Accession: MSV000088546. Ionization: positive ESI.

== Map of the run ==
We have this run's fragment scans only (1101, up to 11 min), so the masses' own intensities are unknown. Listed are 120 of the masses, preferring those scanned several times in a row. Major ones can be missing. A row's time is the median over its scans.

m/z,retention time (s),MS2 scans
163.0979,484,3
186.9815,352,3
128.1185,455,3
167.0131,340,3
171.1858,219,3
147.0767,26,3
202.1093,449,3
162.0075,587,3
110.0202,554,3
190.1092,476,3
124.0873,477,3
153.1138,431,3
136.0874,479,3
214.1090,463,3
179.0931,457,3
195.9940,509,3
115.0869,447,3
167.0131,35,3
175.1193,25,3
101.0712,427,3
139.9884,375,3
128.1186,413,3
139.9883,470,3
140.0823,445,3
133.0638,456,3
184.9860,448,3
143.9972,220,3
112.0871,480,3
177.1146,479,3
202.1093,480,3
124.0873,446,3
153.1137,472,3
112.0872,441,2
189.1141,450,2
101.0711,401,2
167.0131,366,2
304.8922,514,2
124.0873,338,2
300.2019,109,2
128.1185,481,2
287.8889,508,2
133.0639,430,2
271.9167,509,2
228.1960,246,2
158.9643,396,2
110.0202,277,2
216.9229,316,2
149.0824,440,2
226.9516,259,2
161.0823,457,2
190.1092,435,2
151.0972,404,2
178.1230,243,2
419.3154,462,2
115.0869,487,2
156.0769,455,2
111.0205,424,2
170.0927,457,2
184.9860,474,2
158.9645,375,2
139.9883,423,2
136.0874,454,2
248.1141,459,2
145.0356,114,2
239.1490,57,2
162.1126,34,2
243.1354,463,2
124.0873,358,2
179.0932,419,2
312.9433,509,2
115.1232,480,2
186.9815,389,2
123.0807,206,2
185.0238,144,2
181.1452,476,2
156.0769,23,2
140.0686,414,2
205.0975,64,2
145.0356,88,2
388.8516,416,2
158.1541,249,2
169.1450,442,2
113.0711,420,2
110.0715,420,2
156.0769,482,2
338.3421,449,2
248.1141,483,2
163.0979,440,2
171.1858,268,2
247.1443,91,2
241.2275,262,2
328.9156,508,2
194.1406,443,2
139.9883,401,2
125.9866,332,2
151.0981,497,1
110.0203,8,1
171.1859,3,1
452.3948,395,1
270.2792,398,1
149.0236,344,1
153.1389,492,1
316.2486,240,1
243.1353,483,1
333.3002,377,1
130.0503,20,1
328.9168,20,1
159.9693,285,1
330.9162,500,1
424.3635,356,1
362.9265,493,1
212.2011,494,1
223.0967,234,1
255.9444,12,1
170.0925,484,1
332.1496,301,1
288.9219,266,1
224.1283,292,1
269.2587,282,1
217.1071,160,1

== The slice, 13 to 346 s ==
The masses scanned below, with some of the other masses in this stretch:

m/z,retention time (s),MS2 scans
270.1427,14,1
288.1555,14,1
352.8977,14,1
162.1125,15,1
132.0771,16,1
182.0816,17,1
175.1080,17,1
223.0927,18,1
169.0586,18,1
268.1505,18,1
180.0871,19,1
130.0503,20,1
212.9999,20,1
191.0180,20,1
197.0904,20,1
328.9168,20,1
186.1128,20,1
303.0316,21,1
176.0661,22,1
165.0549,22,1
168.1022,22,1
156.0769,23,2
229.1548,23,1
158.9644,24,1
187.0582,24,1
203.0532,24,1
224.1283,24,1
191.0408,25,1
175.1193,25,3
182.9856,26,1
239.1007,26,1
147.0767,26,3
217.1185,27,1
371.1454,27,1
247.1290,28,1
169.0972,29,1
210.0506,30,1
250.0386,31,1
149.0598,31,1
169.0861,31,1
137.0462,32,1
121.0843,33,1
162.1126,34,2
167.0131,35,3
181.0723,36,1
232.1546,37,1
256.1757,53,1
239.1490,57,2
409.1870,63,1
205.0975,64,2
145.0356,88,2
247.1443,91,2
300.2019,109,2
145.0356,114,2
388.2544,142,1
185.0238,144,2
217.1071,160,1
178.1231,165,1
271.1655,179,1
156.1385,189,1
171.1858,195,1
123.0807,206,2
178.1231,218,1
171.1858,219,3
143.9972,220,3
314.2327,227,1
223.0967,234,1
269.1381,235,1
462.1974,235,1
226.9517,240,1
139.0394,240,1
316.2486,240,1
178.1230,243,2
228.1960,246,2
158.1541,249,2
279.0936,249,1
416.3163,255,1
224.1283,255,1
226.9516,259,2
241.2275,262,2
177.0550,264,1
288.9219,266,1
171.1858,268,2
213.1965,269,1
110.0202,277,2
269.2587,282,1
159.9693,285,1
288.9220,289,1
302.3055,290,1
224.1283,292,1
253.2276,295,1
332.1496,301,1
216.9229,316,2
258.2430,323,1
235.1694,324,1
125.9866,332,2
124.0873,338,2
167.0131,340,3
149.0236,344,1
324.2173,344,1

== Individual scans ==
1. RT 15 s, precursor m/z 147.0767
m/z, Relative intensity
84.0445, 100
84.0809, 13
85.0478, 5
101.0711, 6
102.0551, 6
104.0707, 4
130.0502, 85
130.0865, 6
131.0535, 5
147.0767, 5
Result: Putatively Glutamine (C5H10N2O3, [M+H]+): NC(=O)CCC(N)C(=O)O. Belongs to Organic acids and derivatives / Carboxylic acids and derivatives.
Peak assignments: 147.0767 C5H11N2O3+ precursor | 130.0502 C5H8NO3+ (loss of NH3) | 102.0551 C4H8NO2+ (loss of CH3NO) | 101.0711 C4H9N2O+ (loss of CH2O2) | 84.0445 C4H6NO+ (loss of CH5NO2)

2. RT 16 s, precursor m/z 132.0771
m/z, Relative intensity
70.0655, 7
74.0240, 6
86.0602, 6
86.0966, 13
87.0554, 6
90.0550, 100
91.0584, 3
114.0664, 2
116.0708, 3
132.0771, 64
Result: Likely Creatine, CN(CC(=O)O)C(=N)N (C4H9N3O2, [M+H]+). Class: Carboxylic acids and derivatives.
Candidates for C4H9N3O2 [M+H]+, with the chance of each: 89% Creatine, CN(CC(=O)O)C(=N)N | 11% other
Peak assignments: 132.0771 C4H10N3O2+ precursor | 90.0550 C3H8NO2+ (loss of CH2N2) | 87.0554 C3H7N2O+ (loss of CH3NO) | 74.0240 C2H4NO2+ (loss of C2H6N2)

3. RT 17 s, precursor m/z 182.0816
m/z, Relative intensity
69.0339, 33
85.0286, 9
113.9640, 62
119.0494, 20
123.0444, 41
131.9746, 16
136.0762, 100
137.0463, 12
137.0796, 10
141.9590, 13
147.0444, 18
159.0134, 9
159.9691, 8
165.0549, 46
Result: Likely Tyrosine, NC(Cc1ccc(O)cc1)C(=O)O (C9H11NO3, [M+H]+).
Candidates for C9H11NO3 [M+H]+, with the chance of each: 74% Tyrosine, NC(Cc1ccc(O)cc1)C(=O)O | 26% other
Peak assignments: 165.0549 C9H9O3+ (loss of NH3) | 147.0444 C9H7O2+ (loss of H2O + NH3) | 136.0762 C8H10NO+ tyrosine immonium | 123.0444 C7H7O2+ (loss of C2H5NO) | 119.0494 C8H7O+ (loss of CH5NO2) | 85.0286 C4H5O2+ (loss of C5H7NO) | 69.0339 C4H5O+ (loss of C5H7NO2)

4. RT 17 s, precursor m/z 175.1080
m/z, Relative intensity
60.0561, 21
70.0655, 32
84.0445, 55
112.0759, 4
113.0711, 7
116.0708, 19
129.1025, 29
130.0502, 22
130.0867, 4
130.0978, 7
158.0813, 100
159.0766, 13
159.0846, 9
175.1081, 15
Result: Likely formula C7H14N2O3 ([M+H]+, ion C7H15N2O3+). Class: Carboxylic acids and derivatives.
Peak assignments: 175.1081 C7H15N2O3+ precursor | 159.0766 C6H11N2O3+ (loss of CH4) | 158.0813 C7H12NO3+ (loss of NH3) | 130.0502 C5H8NO3+ (loss of C2H7N) | 129.1025 C6H13N2O+ (loss of CH2O2) | 116.0708 C5H10NO2+ (loss of C2H5NO) | 113.0711 C5H9N2O+ (loss of C2H6O2) | 84.0445 C4H6NO+ (loss of C3H9NO2) | 70.0655 C4H8N+ (loss of C3H7NO3)

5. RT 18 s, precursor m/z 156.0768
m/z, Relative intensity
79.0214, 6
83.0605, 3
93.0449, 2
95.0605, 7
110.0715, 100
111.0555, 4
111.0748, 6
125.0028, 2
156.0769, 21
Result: Likely histidine, NC(Cc1c[nH]cn1)C(=O)O (C6H9N3O2, [M+H]+). Class: Carboxylic acids and derivatives.
Candidates for C6H9N3O2 [M+H]+, with the chance of each: 78% histidine, NC(Cc1c[nH]cn1)C(=O)O | 22% other
Peak assignments: 156.0769 C6H10N3O2+ precursor | 110.0715 C5H8N3+ histidine immonium | 95.0605 C5H7N2+ (loss of CH3NO2)

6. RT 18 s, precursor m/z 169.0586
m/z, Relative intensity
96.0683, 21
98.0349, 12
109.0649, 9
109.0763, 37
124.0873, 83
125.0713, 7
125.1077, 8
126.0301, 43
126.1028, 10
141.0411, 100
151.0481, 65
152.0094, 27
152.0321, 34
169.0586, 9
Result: Ion formula C5H10N2NaO3+; adduct and structure open.

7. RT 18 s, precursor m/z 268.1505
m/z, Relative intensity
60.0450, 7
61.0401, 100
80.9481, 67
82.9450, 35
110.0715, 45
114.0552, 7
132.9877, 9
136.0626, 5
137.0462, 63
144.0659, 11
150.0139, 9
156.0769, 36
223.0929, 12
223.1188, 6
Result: Precursor loses C2H7N to 223.0929. Fragments with one fitting formula: 144.0659 C6H10NO3+, 137.0462 C5H5N4O+, 114.0552 C5H8NO2+, 60.0450 C2H6NO+.

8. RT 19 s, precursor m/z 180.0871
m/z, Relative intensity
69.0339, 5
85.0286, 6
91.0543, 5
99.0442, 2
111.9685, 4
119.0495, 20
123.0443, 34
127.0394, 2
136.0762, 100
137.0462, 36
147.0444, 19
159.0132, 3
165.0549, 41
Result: Tentative composition C6H14NO5+. A better scan would help confirm this. Much of the strong signal is not assigned to this ion.

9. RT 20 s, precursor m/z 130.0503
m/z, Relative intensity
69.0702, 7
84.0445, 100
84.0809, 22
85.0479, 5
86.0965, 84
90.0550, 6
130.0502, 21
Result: [M+H]+ of C5H7NO3; a weak lead is Pyroglutamic acid, O=C1CCC(C(=O)O)N1 or something close to it.

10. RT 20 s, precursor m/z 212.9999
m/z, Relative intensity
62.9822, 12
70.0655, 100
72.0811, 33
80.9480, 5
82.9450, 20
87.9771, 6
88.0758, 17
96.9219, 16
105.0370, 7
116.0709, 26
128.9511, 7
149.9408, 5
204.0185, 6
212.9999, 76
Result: Reads as inorganic or metal-containing ion. A better scan would help confirm this.

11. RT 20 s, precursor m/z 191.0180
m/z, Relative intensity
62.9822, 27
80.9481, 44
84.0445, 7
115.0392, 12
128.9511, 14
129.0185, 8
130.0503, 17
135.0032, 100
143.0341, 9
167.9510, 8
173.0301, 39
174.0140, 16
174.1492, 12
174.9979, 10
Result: Ion formula C5H4N4NaO3+; adduct and structure open. This ion alone may not settle the call.

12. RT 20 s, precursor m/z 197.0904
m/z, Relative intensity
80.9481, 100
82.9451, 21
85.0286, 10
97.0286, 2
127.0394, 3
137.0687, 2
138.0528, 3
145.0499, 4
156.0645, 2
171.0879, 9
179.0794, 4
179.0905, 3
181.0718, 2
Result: Appears at about the same time as scan 4, and the two masses fit one molecule, C7H14N2O3, as [M+H]+ there and [M+Na]+ here. The ion is then C7H14N2NaO3+.

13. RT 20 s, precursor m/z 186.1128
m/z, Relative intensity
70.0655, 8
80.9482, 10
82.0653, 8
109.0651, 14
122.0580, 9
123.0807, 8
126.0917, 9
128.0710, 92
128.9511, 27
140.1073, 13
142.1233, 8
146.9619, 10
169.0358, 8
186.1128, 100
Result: Likely formula C9H15NO3 ([M+H]+, ion C9H16NO3+).
Peak assignments: 186.1128 C9H16NO3+ precursor | 142.1233 C8H16NO+ (loss of CO2) | 140.1073 C8H14NO+ (loss of CH2O2) | 128.0710 C6H10NO2+ (loss of C3H6O) | 126.0917 C7H12NO+ (loss of C2H4O2) | 123.0807 C8H11O+ (loss of CH5NO2) | 109.0651 C7H9O+ (loss of C2H7NO2) | 82.0653 C5H8N+ (loss of C4H8O3) | 70.0655 C4H8N+ (loss of C5H8O3)

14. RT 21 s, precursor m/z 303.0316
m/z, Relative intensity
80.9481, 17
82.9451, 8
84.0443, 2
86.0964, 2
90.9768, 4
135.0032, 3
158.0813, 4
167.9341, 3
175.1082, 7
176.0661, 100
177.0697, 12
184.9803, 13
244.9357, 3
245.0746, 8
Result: Tentative composition C10H12ClN4O3S+. This ion alone may not settle the call. Much of the strong signal is not assigned to this ion.

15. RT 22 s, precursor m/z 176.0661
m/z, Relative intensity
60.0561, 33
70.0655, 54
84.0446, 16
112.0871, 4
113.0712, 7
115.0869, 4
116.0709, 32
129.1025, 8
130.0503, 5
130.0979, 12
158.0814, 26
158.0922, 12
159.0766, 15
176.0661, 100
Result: Tentative composition C5H10N3O4+. A better scan would help confirm this.

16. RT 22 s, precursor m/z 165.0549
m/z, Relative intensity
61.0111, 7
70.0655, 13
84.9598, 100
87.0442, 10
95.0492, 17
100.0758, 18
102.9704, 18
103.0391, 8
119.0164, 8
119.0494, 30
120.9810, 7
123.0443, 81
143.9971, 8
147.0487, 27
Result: Precursor loses C2H2O to 123.0443, CH2O2 to 119.0494. Fragments with one fitting formula: 123.0443 C7H7O2+, 100.0758 C5H10NO+, 95.0492 C6H7O+, 87.0442 C4H7O2+.

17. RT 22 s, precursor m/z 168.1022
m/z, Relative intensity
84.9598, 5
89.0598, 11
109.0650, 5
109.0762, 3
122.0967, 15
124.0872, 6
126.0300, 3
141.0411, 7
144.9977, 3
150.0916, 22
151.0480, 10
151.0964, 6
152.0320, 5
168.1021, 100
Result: Ion formula C9H14NO2+; adduct and structure open.
Peak assignments: 168.1021 C9H14NO2+ precursor | 150.0916 C9H12NO+ (loss of H2O) | 122.0967 C8H12N+ (loss of CH2O2) | 109.0650 C7H9O+ (loss of C2H5NO)

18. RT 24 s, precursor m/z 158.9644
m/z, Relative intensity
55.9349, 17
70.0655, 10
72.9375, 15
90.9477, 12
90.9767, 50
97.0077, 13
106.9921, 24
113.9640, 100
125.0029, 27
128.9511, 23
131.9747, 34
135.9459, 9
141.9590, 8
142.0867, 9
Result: Reads as salt cluster ion.

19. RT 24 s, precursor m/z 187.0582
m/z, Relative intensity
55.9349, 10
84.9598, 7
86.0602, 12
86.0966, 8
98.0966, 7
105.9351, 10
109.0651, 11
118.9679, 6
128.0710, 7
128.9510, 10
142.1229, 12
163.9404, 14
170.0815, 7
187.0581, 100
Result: No annotation.

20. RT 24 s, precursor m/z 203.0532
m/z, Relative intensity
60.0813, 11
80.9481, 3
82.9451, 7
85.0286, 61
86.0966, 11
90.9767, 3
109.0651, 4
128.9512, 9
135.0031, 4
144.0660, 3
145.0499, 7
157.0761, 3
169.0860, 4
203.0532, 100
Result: Unassigned.

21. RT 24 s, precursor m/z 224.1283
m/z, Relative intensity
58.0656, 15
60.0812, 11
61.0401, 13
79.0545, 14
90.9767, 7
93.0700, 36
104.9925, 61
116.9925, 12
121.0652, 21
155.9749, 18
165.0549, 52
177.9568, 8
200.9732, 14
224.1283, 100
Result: Tentative composition C12H18NO3+.
Peak assignments: 224.1283 C12H18NO3+ precursor | 165.0549 C9H9O3+ (loss of C3H9N) | 121.0652 C8H9O+ (loss of C4H9NO2) | 93.0700 C7H9+ (loss of C5H9NO3) | 79.0545 C6H7+ (loss of C6H11NO3) | 60.0812 C3H10N+ (loss of C9H8O3) | 58.0656 C3H8N+ (loss of C9H10O3)

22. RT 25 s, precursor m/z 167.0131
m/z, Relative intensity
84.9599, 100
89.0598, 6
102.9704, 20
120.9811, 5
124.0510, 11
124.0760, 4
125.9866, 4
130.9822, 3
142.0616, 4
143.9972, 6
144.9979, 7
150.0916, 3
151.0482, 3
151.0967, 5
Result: Reads as inorganic or metal-containing ion.

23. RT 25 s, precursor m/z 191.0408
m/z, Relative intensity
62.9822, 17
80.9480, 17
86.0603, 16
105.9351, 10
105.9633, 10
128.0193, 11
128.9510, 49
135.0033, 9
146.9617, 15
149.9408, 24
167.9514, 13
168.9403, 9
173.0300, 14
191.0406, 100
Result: Elutes with scan 1, and together they fit one molecule, C5H10N2O3, as [M+H]+ there and [M+2Na-H]+ here. Going by this scan only: Precursor loses H2O to 173.0300.

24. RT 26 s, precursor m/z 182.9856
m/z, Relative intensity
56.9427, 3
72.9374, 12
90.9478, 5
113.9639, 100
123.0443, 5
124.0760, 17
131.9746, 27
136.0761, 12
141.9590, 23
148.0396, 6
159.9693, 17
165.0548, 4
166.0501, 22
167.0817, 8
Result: Reads as inorganic or metal-containing ion.

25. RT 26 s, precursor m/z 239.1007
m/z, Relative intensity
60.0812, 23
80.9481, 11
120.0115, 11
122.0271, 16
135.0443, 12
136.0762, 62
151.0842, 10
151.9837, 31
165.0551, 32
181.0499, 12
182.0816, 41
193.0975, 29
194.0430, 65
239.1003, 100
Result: Likely formula C9H16N2O4 ([M+Na]+, ion C9H16N2NaO4+). Class: Carboxylic acids and derivatives. This ion alone may not settle the call.
Peak assignments: 239.1003 C9H16N2NaO4+ precursor | 194.0430 C7H9NNaO4+ (loss of C2H7N) | 182.0816 C9H12NO3+ | 165.0551 C9H9O3+ | 151.0842 C6H12N2NaO+ (loss of C3H4O3) | 136.0762 C8H10NO+ | 135.0443 C8H7O2+ | 60.0812 C3H10N+ (loss of C6H6NNaO4)

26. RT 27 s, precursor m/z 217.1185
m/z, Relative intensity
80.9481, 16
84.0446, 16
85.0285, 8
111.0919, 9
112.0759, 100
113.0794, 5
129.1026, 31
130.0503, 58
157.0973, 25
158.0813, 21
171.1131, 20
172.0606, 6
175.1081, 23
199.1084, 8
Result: Comes out with scan 25, and together they fit one molecule, C9H16N2O4, as [M+Na]+ there and [M+H]+ here. That would make the ion C9H17N2O4+.
Candidates for C9H16N2O4 [M+H]+, with the chance of each: 47% N-acetyltheanine, CCNC(=O)CCC(NC(C)=O)C(=O)O | 53% other
Peak assignments: 199.1084 C9H15N2O3+ (loss of H2O) | 175.1081 C7H15N2O3+ (loss of C2H2O) | 172.0606 C7H10NO4+ (loss of C2H7N) | 171.1131 C8H15N2O2+ (loss of CH2O2) | 158.0813 C7H12NO3+ (loss of C2H5NO) | 157.0973 C7H13N2O2+ (loss of C2H4O2) | 130.0503 C5H8NO3+ (loss of C4H9NO) | 129.1026 C6H13N2O+ (loss of C3H4O3) | 112.0759 C6H10NO+ (loss of C3H7NO3) | 111.0919 C6H11N2+ (loss of C3H6O4) | 85.0285 C4H5O2+ (loss of C5H12N2O2) | 84.0446 C4H6NO+ (loss of C5H11NO3)

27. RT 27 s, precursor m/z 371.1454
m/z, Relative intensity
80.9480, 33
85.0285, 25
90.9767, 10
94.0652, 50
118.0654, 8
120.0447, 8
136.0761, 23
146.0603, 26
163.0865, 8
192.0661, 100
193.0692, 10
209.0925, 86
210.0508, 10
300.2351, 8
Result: [M+H]+ of C16H22N2O8; best candidate, uncertain: NC(CC(=O)c1ccccc1NC1OC(CO)C(O)C(O)C1O)C(=O)O. Class: Organooxygen compounds.
Candidates for C16H22N2O8 [M+H]+, with the chance of each: 61% NC(CC(=O)c1ccccc1NC1OC(CO)C(O)C(O)C1O)C(=O)O | 39% other
Peak assignments: 209.0925 C10H13N2O3+ (loss of C6H10O5) | 192.0661 C10H10NO3+ (loss of C6H13NO5) | 163.0865 C9H11N2O+ | 146.0603 C9H8NO+ | 136.0761 C8H10NO+ | 120.0447 C7H6NO+ | 118.0654 C8H8N+ | 94.0652 C6H8N+ | 85.0285 C4H5O2+

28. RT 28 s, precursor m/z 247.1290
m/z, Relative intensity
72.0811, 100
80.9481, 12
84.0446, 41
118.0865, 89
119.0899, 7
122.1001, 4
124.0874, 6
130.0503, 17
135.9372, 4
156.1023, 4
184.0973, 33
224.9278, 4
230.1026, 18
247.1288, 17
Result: Likely gamma-glutamylvaline, CC(C)C(NC(=O)CCC(N)C(=O)O)C(=O)O (C10H18N2O5, [M+H]+). Class: Carboxylic acids and derivatives.
Candidates for C10H18N2O5 [M+H]+, with the chance of each: 70% gamma-glutamylvaline, CC(C)C(NC(=O)CCC(N)C(=O)O)C(=O)O | 4% 2-amino-5-[[(1S)-1-carboxybutyl]amino]-5-oxopentanoic acid, CCCC(NC(=O)CCC(N)C(=O)O)C(=O)O | 26% other
Peak assignments: 247.1288 C10H19N2O5+ precursor | 230.1026 C10H16NO5+ (loss of NH3) | 184.0973 C9H14NO3+ (loss of CH5NO2) | 156.1023 C8H14NO2+ (loss of C2H5NO3) | 130.0503 C5H8NO3+ (*C(=O)CCC(N)C(=O)O) | 118.0865 C5H12NO2+ (*NC(C(=O)O)C(C)C) | 84.0446 C4H6NO+ (loss of C6H13NO4) | 72.0811 C4H10N+ valine immonium

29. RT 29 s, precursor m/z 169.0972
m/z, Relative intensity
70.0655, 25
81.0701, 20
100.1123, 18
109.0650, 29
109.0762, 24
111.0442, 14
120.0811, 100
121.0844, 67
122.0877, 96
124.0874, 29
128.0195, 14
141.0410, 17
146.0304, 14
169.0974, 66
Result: Ion formula C8H13N2O2+; adduct and structure open.

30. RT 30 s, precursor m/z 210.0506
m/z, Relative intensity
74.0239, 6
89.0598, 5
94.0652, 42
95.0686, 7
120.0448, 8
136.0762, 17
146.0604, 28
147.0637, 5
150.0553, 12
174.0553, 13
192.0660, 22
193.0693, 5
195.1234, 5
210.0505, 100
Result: Fragments with one fitting formula: 74.0239 C2H4NO2+.

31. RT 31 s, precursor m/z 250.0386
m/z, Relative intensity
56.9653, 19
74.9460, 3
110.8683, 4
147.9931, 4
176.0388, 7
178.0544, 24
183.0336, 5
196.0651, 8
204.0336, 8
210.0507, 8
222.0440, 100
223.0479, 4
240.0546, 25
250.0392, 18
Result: Probably not a sample metabolite as such: calcium adduct ion, CaC10H12NO4+.

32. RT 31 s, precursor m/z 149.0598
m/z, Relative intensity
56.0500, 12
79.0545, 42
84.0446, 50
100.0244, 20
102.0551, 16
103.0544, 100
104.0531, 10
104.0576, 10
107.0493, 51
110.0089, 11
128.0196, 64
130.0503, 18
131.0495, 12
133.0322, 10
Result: Likely formula C9H8O2 ([M+H]+, ion C9H9O2+).
Candidates, with the chance of each: 16% O=C(O)CC(O)c1ccccc1 as [M+H-H2O]+ | 3% 3-Isochromanone, O=C1Cc2ccccc2CO1 as [M+H]+ | 81% other
Peak assignments: 131.0495 C9H7O+ (loss of H2O) | 107.0493 C7H7O+ (loss of C2H2O) | 103.0544 C8H7+ (loss of CH2O2) | 79.0545 C6H7+ (loss of C3H2O2)

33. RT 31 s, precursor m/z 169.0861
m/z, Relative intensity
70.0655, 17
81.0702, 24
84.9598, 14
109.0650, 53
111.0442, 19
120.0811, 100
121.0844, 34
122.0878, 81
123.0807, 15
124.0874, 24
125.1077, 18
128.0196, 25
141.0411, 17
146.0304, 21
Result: Precursor loses CH2O2 to 123.0807, C2H4O2 to 109.0650. Fragments with one fitting formula: 124.0874 C6H10N3+, 123.0807 C8H11O+, 120.0811 C8H10N+, 111.0442 C6H7O2+, 109.0650 C7H9O+, 81.0702 C6H9+.

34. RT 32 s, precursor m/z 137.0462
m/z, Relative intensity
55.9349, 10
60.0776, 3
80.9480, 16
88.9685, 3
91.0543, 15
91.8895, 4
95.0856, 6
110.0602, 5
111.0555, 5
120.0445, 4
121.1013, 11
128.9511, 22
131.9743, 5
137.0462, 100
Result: Ion formula C5H5N4O+; adduct and structure open. A better scan would help confirm this.

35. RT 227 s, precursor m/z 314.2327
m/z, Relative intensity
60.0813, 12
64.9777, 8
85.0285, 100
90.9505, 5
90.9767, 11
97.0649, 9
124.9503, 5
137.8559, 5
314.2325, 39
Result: Ion formula C17H32NO4+; adduct and structure open. Class: Fatty Acyls.
Peak assignments: 314.2325 C17H32NO4+ precursor | 97.0649 C6H9O+ | 85.0285 C4H5O2+ | 60.0813 C3H10N+

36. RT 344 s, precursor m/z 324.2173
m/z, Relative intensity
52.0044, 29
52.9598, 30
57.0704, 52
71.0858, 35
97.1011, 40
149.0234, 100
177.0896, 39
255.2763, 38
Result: Ion formula C18H30NO4+; adduct and structure open. Class: Benzene and substituted derivatives.
Candidates for C18H26O4 [M+NH4]+, with the chance of each: 5% Diisopentyl phthalate, CC(C)CCOC(=O)c1ccccc1C(=O)OCCC(C)C | 5% Monoisodecyl phthalate, CC(C)CCCCCCCOC(=O)c1ccccc1C(=O)O | 4% Dipentyl phthalate, CCCCCOC(=O)c1ccccc1C(=O)OCCCCC | 4% CCC(C)COC(=O)c1ccccc1C(=O)OCC(C)CC | 4% 2-{[(6-ethyloctyl)oxy]carbonyl}benzoic acid, CCC(CC)CCCCCOC(=O)c1ccccc1C(=O)O | 78% other
Peak assignments: 149.0234 C8H5O3+ | 97.1011 C7H13+ | 71.0858 C5H11+ | 57.0704 C4H9+

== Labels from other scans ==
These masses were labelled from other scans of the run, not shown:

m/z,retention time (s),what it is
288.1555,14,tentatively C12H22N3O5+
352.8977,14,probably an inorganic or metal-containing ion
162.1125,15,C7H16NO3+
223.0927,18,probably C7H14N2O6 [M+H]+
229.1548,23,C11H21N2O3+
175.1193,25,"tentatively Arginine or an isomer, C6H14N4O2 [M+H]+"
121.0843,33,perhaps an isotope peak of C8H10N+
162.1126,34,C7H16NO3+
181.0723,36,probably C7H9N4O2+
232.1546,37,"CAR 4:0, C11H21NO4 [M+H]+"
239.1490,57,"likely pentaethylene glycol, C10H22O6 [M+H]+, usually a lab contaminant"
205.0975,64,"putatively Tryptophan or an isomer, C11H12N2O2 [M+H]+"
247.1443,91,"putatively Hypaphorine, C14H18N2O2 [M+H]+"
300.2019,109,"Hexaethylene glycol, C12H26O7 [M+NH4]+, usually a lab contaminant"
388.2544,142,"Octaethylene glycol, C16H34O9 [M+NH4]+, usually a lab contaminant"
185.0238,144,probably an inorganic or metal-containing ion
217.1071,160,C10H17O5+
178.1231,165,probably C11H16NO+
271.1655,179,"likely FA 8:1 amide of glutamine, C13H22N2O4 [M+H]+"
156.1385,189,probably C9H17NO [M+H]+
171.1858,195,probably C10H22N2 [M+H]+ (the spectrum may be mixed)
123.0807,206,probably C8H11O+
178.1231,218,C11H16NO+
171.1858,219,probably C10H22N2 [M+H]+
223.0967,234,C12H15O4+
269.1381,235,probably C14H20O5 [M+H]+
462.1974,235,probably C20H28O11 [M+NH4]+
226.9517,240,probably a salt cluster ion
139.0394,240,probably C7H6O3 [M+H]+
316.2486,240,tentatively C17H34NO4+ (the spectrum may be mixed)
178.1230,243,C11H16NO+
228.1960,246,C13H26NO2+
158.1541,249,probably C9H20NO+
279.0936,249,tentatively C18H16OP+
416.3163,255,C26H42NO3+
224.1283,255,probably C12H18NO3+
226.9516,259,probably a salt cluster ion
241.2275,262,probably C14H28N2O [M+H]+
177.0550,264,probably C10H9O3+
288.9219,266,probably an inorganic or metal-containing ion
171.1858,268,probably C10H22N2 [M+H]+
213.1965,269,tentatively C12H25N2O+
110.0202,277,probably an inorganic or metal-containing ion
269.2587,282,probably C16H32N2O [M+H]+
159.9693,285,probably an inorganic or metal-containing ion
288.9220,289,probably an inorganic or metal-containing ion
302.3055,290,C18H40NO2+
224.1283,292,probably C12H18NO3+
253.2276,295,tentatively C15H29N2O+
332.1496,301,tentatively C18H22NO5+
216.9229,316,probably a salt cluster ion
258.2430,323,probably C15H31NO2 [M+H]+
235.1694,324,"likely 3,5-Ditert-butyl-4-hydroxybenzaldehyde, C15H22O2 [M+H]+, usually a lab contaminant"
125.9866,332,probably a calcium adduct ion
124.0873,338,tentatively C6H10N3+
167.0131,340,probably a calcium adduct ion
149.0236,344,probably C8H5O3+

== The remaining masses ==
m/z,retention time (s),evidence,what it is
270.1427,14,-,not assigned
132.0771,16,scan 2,"likely Creatine, C4H9N3O2 [M+H]+"
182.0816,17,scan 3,"likely Tyrosine, C9H11NO3 [M+H]+"
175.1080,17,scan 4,probably C7H14N2O3 [M+H]+
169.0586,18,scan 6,probably C5H10N2NaO3+
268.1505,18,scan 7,not assigned
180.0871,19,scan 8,tentatively C6H14NO5+ (the spectrum may be mixed)
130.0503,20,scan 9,"tentatively Pyroglutamic acid or an isomer, C5H7NO3 [M+H]+"
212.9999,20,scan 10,probably an inorganic or metal-containing ion
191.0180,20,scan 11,probably C5H4N4NaO3+
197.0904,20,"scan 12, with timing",probably [M+Na]+ of the molecule that gives 175.1080 (C7H14N2O3)
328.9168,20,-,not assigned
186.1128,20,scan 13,probably C9H15NO3 [M+H]+
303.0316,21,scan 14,tentatively C10H12ClN4O3S+ (the spectrum may be mixed)
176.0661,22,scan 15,tentatively C5H10N3O4+
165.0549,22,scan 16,not assigned
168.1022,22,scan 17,C9H14NO2+
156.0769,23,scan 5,"likely histidine, C6H9N3O2 [M+H]+"
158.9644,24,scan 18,probably a salt cluster ion
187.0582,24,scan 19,not assigned
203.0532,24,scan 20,not assigned
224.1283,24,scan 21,tentatively C12H18NO3+
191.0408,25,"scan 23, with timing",probably [M+2Na-H]+ of the molecule that gives 147.0767 (putatively Glutamine)
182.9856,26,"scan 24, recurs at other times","probably an inorganic or metal-containing ion (perhaps background, or a peak's tail)"
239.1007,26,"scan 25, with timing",probably [M+Na]+ of the molecule that gives 217.1185 (C9H16N2O4)
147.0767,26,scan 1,"putatively Glutamine, C5H10N2O3 [M+H]+"
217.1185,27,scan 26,probably C9H16N2O4 [M+H]+
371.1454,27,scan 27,"tentatively NC(CC(=O)c1ccccc1NC1OC(CO)C(O)C(O)C1O)C(=O)O, C16H22N2O8 [M+H]+"
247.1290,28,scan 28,"likely gamma-glutamylvaline, C10H18N2O5 [M+H]+"
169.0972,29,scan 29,probably C8H13N2O2+
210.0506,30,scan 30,not assigned
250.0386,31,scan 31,probably a calcium adduct ion
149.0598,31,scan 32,probably C9H8O2 [M+H]+
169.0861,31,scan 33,not assigned
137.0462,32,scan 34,probably C5H5N4O+
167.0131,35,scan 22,probably an inorganic or metal-containing ion
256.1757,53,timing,"probably [M+NH4]+ of the molecule that gives 239.1490 (likely pentaethylene glycol), usually a lab contaminant"
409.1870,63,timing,probably [2M+H]+ of the molecule that gives 205.0975 (putatively Tryptophan or an isomer)
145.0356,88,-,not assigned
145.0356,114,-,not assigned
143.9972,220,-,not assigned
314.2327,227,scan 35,C17H32NO4+
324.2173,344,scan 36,C18H30NO4+

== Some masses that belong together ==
- At 17 s, 2 masses probably come from one molecule, C7H14N2O3: 175.1080 [M+H]+ and 197.0904 [M+Na]+.
- At 26 s, 2 masses probably come from one molecule, putatively Glutamine (C5H10N2O3): 147.0767 [M+H]+ and 191.0408 [M+2Na-H]+.
- At 27 s, 2 masses probably come from one molecule, C9H16N2O4: 217.1185 [M+H]+ and 239.1007 [M+Na]+.
- At 57 s, 2 masses probably come from one molecule, likely pentaethylene glycol (C10H22O6), usually a lab contaminant: 239.1490 [M+H]+ and 256.1757 [M+NH4]+.
- At 64 s, 2 masses probably come from one molecule, putatively Tryptophan or an isomer (C11H12N2O2): 205.0975 [M+H]+ and 409.1870 [2M+H]+.